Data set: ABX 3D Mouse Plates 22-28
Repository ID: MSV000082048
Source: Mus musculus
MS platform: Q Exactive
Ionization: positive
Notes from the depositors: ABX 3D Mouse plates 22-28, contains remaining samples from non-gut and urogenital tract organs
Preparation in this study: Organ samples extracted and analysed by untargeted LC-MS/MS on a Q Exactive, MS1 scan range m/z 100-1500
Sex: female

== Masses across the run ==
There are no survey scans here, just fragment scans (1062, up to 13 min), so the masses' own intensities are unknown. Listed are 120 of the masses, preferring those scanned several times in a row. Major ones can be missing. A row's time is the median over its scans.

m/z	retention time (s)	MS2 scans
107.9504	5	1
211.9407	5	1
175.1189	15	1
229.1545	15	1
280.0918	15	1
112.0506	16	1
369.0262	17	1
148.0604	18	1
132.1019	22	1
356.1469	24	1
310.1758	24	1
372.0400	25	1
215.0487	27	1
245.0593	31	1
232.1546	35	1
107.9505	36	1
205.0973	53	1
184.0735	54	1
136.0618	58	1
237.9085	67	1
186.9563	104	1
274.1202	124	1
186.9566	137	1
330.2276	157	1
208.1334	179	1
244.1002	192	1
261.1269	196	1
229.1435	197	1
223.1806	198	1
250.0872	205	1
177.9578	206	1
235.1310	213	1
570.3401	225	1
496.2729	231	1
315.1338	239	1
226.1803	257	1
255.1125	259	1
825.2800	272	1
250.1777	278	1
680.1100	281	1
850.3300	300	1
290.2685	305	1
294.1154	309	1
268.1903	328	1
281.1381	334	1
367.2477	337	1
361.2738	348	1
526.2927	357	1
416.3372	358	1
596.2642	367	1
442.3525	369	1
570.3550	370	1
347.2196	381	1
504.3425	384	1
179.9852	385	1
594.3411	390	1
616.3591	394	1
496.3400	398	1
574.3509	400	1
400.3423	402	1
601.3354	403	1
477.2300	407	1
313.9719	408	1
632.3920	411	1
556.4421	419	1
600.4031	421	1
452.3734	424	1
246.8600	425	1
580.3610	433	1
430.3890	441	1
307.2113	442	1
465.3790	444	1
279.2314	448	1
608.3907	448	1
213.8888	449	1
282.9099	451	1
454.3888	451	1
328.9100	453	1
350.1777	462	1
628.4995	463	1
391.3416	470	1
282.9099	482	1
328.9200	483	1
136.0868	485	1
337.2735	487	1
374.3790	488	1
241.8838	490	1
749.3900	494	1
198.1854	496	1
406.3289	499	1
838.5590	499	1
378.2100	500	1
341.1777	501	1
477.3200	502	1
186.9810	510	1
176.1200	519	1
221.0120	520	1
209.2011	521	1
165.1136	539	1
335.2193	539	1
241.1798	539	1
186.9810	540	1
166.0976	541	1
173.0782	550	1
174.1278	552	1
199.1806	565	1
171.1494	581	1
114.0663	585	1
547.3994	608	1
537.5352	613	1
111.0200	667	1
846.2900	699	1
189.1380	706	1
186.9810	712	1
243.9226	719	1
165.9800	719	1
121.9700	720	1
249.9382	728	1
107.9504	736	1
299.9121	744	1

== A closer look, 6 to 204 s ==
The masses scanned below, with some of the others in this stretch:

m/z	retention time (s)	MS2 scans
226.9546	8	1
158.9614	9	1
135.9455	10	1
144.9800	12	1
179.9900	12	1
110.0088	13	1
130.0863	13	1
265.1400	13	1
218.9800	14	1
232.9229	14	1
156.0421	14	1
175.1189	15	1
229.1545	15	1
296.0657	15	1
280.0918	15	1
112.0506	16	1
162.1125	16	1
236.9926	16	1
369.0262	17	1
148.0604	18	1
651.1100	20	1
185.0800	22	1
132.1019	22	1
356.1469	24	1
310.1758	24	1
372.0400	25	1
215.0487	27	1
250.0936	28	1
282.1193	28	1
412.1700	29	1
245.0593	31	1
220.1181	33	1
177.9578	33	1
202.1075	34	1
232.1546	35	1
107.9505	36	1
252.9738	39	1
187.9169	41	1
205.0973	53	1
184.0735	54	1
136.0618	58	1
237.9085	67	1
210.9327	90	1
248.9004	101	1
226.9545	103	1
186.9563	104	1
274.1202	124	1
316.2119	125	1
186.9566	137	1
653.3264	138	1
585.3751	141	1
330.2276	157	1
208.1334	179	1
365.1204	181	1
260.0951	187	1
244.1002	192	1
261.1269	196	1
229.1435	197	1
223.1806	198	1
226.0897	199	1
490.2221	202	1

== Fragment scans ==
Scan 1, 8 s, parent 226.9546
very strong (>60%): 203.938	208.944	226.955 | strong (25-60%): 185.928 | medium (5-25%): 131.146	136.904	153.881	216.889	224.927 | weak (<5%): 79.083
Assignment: Likely salt cluster ion.

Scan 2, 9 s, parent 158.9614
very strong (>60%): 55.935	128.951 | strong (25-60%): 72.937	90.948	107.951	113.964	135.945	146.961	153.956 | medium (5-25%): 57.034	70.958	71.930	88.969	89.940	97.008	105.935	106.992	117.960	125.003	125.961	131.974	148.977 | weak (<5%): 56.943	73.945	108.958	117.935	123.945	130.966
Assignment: Likely salt cluster ion.

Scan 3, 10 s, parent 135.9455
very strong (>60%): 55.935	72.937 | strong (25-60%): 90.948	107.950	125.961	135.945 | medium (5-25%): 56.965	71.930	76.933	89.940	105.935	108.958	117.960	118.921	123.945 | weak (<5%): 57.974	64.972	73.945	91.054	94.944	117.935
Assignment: Likely inorganic or metal-containing ion.

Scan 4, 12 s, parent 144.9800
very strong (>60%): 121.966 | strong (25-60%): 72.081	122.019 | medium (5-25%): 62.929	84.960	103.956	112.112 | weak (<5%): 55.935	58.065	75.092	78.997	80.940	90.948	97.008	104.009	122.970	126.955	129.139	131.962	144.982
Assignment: Likely inorganic or metal-containing ion.

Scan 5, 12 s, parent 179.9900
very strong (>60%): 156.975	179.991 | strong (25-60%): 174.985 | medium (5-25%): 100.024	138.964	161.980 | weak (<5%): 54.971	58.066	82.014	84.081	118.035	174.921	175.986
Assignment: Likely inorganic or metal-containing ion.

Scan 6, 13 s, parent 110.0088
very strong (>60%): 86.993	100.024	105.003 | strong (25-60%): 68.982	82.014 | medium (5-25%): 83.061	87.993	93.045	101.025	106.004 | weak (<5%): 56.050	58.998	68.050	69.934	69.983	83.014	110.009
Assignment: Likely magnesium adduct ion: MgC3H4NO2+.

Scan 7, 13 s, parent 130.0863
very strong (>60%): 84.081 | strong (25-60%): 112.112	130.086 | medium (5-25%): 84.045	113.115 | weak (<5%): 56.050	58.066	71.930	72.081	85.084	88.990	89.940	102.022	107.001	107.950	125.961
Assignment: [M+H]+ of C6H11NO2; best candidate, uncertain: Pipecolic acid, O=C(O)C1CCCCN1.
Annotated peaks: 84.045 = C4H6NO+ (C2H6O lost); 84.081 = C5H10N+ (CH2O2 lost); 130.086 = precursor
Candidates for C6H11NO2 [M+H]+, with the chance of each: 60% Pipecolic acid, O=C(O)C1CCCCN1; 40% other

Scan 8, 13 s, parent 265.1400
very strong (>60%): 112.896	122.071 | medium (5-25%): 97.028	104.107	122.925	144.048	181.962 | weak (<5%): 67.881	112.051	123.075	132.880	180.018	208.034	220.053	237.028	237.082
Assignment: Low-mass fragments fit 122.071 C6H8N3+, 104.107 C5H14NO+, 97.028 C5H5O2+. Formula: undetermined. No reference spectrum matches.

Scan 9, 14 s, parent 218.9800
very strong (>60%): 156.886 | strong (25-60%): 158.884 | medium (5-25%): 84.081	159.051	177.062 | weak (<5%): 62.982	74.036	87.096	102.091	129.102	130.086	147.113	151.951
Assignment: Likely inorganic or metal-containing ion. This scan alone may not settle the call.

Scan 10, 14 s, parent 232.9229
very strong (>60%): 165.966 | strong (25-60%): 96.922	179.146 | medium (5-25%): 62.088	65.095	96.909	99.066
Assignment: Likely inorganic or metal-containing ion. This scan alone may not settle the call.

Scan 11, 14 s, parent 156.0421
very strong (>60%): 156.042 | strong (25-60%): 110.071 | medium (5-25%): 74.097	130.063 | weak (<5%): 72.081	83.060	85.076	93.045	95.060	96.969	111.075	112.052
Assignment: Likely inorganic or metal-containing ion. This scan alone may not settle the call.

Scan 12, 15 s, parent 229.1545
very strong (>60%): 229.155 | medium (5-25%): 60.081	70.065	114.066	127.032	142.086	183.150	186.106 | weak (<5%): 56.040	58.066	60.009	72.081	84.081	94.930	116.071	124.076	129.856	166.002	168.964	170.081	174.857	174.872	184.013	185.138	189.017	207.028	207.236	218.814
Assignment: C11H21N2O3+; most likely C11H20N2O3 as [M+H]+. No structure assigned. This scan alone may not settle the call.
Annotated peaks: 58.066 = C3H8N+ (C8H13NO3 lost); 60.009 = CH2NO2+ (C10H19NO lost); 60.081 = C3H10N+ (C8H11NO3 lost); 70.065 = C4H8N+ (C7H13NO3 lost); 72.081 = C4H10N+ (C7H11NO3 lost); 84.081 = C5H10N+ (C6H11NO3 lost); 116.071 = C5H10NO2+ (C6H11NO lost); 124.076 = C7H10NO+ (C4H11NO2 lost); 142.086 = C7H12NO2+ (C4H9NO lost); 170.081 = C8H12NO3+ (C3H9N lost); 183.150 = C10H19N2O+ (CH2O2 lost); 229.155 = precursor

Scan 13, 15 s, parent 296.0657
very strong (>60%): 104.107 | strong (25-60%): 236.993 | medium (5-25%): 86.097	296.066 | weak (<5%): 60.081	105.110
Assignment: [M+K]+ of C8H20NO6P, probably Glycero-3-phosphocholine, C[N+](C)(C)CCOP(=O)([O-])OCC(O)CO.
Annotated peaks: 86.097 = C5H12N+; 104.107 = C5H14NO+ choline; 236.993 = C5H11KO6P+ (C3H9N lost); 296.066 = precursor
Candidates for C8H20NO6P [M+K]+, with the chance of each: 87% Glycero-3-phosphocholine, C[N+](C)(C)CCOP(=O)([O-])OCC(O)CO; 13% other

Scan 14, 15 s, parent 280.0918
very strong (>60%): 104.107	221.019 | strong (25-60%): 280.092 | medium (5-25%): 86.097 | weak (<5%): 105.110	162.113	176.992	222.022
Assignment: Comes out with scan 13, and together they fit one molecule, C8H20NO6P, as [M+K]+ there and [M+Na]+ here. Best structure, with high confidence: Glycero-3-phosphocholine, C[N+](C)(C)CCOP(=O)([O-])OCC(O)CO (C8H20NO6P, [M+Na]+).
Annotated peaks: 86.097 = C5H12N+ (C3H8NaO6P lost); 104.107 = C5H14NO+ choline; 162.113 = C7H16NO3+ (CH4NaO3P lost); 221.019 = C5H11NaO6P+ (C3H9N lost); 280.092 = precursor
Candidates for C8H20NO6P [M+Na]+, with the chance of each: 98% Glycero-3-phosphocholine, C[N+](C)(C)CCOP(=O)([O-])OCC(O)CO; 2% other

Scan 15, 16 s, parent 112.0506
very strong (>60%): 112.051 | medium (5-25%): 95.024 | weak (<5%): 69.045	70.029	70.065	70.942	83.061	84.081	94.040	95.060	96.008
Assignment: [M+H]+ of C4H5N3O; best candidate, uncertain: Cytosine, N=c1ccnc(O)[nH]1.
Annotated peaks: 69.045 = C3H5N2+ (HNCO lost); 70.029 = C3H4NO+ (CH2N2 lost); 94.040 = C4H4N3+ (H2O lost); 95.024 = C4H3N2O+ (NH3 lost); 112.051 = precursor
Candidates for C4H5N3O [M+H]+, with the chance of each: 70% Cytosine, N=c1ccnc(O)[nH]1; 4% Isocytosine, Nc1nc(=O)cc[nH]1; 26% other

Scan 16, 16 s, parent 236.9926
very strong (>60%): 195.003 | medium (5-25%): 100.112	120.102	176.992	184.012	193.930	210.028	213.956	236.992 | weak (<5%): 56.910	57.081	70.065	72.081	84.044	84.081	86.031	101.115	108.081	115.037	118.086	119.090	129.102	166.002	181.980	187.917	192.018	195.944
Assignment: Formula: undetermined. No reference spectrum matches.

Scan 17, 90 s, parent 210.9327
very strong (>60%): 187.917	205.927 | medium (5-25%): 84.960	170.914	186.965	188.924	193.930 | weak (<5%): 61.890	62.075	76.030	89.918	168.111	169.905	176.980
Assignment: Likely inorganic or metal-containing ion.

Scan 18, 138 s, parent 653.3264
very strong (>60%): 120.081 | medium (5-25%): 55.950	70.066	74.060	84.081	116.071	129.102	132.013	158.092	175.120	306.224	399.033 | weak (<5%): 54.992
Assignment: Low-mass fragments fit 158.092 C6H12N3O2+, 129.102 C6H13N2O+, 120.081 C8H10N+, 116.071 C5H10NO2+, 84.081 C5H10N+, 74.060 C3H8NO+, 70.066 C4H8N+. Often a marker: 120.081 (phenylalanine immonium), 84.081 (lysine or pipecolate immonium); isomers are possible. Formula: undetermined. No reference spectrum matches.

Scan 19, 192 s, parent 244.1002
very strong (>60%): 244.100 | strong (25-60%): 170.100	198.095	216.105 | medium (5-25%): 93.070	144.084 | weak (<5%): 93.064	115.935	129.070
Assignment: C11H18NO3S+; most likely C11H17NO3S as [M+H]+. No structure assigned.
Annotated peaks: 93.070 = C7H9+ (C4H9NO3S lost); 129.070 = C10H9+; 144.084 = C7H14NS+ (C4H4O3 lost); 170.100 = C9H16NS+ (C2H2O3 lost); 198.095 = C10H16NOS+ (CH2O2 lost); 216.105 = C10H18NO2S+ (CO lost); 244.100 = precursor

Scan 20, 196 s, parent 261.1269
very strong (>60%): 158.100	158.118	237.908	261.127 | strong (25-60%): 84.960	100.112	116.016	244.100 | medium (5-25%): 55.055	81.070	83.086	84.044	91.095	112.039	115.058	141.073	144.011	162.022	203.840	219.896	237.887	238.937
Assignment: Tentatively 2-[(2-pentyl-1,3-thiazolidine-4-carbonyl)amino]acetic acid, CCCCCC1NC(C(=O)NCC(=O)O)CS1 or a related isomer (C11H20N2O3S, [M+H]+).
Annotated peaks: 55.055 = C4H7+; 81.070 = C6H9+ (C5H12N2O3S lost); 83.086 = C6H11+ (C5H10N2O3S lost); 84.044 = C4H6NO+ (C7H15NO2S lost); 100.112 = C6H14N+ (C5H7NO3S lost); 112.039 = C5H6NO2+ (C6H15NOS lost); 115.058 = C6H11S+ (C5H10N2O3 lost); 116.016 = C4H6NOS+ (C7H15NO2 lost); 141.073 = C8H13S+ (C3H8N2O3 lost); 144.011 = C5H6NO2S+ (C6H15NO lost); 158.100 = C8H16NS+ (C3H5NO3 lost); 158.118 = C8H16NO2+ (C3H5NOS lost); 162.022 = C5H8NO3S+ (C6H13N lost); 244.100 = C11H18NO3S+ (NH3 lost); 261.127 = precursor

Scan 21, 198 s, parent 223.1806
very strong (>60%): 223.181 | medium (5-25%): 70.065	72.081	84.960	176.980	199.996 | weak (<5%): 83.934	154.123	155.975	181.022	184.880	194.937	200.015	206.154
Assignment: Best ion formula, uncertain: C13H23N2O+. This ion alone may not settle the call.

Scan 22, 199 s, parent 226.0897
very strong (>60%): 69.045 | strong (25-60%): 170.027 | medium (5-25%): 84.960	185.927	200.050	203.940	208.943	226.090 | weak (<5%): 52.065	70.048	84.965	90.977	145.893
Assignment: Best ion formula, uncertain: C11H16NO2S+. This scan alone may not settle the call. Much of the strong signal is not assigned to this ion.

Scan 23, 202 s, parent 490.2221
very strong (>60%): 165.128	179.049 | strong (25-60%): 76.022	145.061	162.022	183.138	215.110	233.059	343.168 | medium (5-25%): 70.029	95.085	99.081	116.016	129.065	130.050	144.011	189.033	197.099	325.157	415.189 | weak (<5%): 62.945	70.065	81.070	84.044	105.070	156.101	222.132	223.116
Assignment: C21H36N3O8S+; most likely C21H35N3O8S as [M+H]+. No structure assigned.
Annotated peaks: 70.029 = C3H4NO+; 70.065 = C4H8N+; 76.022 = C2H6NS+; 81.070 = C6H9+; 84.044 = C4H6NO+; 95.085 = C7H11+; 99.081 = C6H11O+; 105.070 = C8H9+; 116.016 = C4H6NOS+; 129.065 = C5H9N2O2+; 130.050 = C5H8NO3+; 144.011 = C5H6NO2S+; 145.061 = C5H9N2O3+; 162.022 = C5H8NO3S+; 165.128 = C11H17O+; 183.138 = C11H19O2+; 215.110 = C11H19O2S+; 222.132 = C13H20NS+; 223.116 = C13H19OS+; 325.157 = C16H25N2O3S+ (C5H11NO5 lost); 343.168 = C16H27N2O4S+ (C5H9NO4 lost); 415.189 = C19H31N2O6S+ (C2H5NO2 lost)

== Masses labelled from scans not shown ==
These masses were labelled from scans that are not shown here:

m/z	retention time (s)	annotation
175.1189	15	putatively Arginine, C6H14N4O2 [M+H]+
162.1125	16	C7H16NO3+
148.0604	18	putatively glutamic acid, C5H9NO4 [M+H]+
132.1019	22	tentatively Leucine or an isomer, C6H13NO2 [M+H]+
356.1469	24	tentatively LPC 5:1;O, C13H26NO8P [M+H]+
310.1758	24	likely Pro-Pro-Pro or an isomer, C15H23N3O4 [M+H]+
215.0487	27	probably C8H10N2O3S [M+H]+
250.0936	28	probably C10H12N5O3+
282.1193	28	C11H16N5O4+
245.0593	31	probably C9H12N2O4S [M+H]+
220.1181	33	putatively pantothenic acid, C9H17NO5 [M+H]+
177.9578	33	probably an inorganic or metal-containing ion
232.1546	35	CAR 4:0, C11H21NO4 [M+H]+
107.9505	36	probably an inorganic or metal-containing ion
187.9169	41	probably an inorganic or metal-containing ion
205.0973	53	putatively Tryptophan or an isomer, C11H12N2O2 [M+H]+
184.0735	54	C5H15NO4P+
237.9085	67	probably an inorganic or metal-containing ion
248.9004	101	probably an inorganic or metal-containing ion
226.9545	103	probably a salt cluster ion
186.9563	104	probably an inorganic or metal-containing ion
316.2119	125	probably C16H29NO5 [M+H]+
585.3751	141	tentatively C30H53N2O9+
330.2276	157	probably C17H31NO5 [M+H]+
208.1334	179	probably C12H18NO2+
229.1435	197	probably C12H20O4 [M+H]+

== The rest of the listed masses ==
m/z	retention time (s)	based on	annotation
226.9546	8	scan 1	probably a salt cluster ion
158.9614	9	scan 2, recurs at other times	probably a salt cluster ion (perhaps background, or a peak's tail)
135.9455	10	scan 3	probably an inorganic or metal-containing ion
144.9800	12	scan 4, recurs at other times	probably an inorganic or metal-containing ion (perhaps background, or a peak's tail)
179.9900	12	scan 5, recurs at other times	probably an inorganic or metal-containing ion (perhaps background, or a peak's tail)
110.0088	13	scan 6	probably a magnesium adduct ion
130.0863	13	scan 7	tentatively Pipecolic acid, C6H11NO2 [M+H]+
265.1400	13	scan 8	unassigned
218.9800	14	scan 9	probably an inorganic or metal-containing ion
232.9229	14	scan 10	probably an inorganic or metal-containing ion
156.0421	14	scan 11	probably an inorganic or metal-containing ion
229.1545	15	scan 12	probably C11H20N2O3 [M+H]+
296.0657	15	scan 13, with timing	probably [M+K]+ of the molecule that gives 280.0918 (Glycero-3-phosphocholine)
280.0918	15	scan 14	Glycero-3-phosphocholine, C8H20NO6P [M+Na]+
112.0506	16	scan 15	tentatively Cytosine, C4H5N3O [M+H]+
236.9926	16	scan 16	unassigned
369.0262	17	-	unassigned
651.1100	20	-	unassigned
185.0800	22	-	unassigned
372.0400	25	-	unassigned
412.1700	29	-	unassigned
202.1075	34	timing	probably [M+H-H2O]+ of the molecule that gives 220.1181 (putatively pantothenic acid)
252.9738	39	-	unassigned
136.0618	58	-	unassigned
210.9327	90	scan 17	probably an inorganic or metal-containing ion
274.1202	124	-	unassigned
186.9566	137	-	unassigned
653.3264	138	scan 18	unassigned
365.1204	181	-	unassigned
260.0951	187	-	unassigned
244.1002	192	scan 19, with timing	probably [M+H-NH3]+ of the molecule that gives 261.1269 (C11H20N2O3S)
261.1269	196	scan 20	tentatively 2-[(2-pentyl-1,3-thiazolidine-4-carbonyl)amino]acetic acid or an isomer, C11H20N2O3S [M+H]+
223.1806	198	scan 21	tentatively C13H23N2O+
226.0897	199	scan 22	tentatively C11H16NO2S+ (the spectrum may be mixed)
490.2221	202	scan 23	probably C21H35N3O8S [M+H]+

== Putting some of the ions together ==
- At 15 s, 2 masses probably come from one molecule, Glycero-3-phosphocholine (C8H20NO6P): 280.0918 [M+Na]+ and 296.0657 [M+K]+.
- At 33 s, 2 masses probably come from one molecule, putatively pantothenic acid (C9H17NO5): 220.1181 [M+H]+ and 202.1075 [M+H-H2O]+.
- At 196 s, 2 masses probably come from one molecule, tentatively 2-[(2-pentyl-1,3-thiazolidine-4-carbonyl)amino]acetic acid or an isomer (C11H20N2O3S): 261.1269 [M+H]+ and 244.1002 [M+H-NH3]+.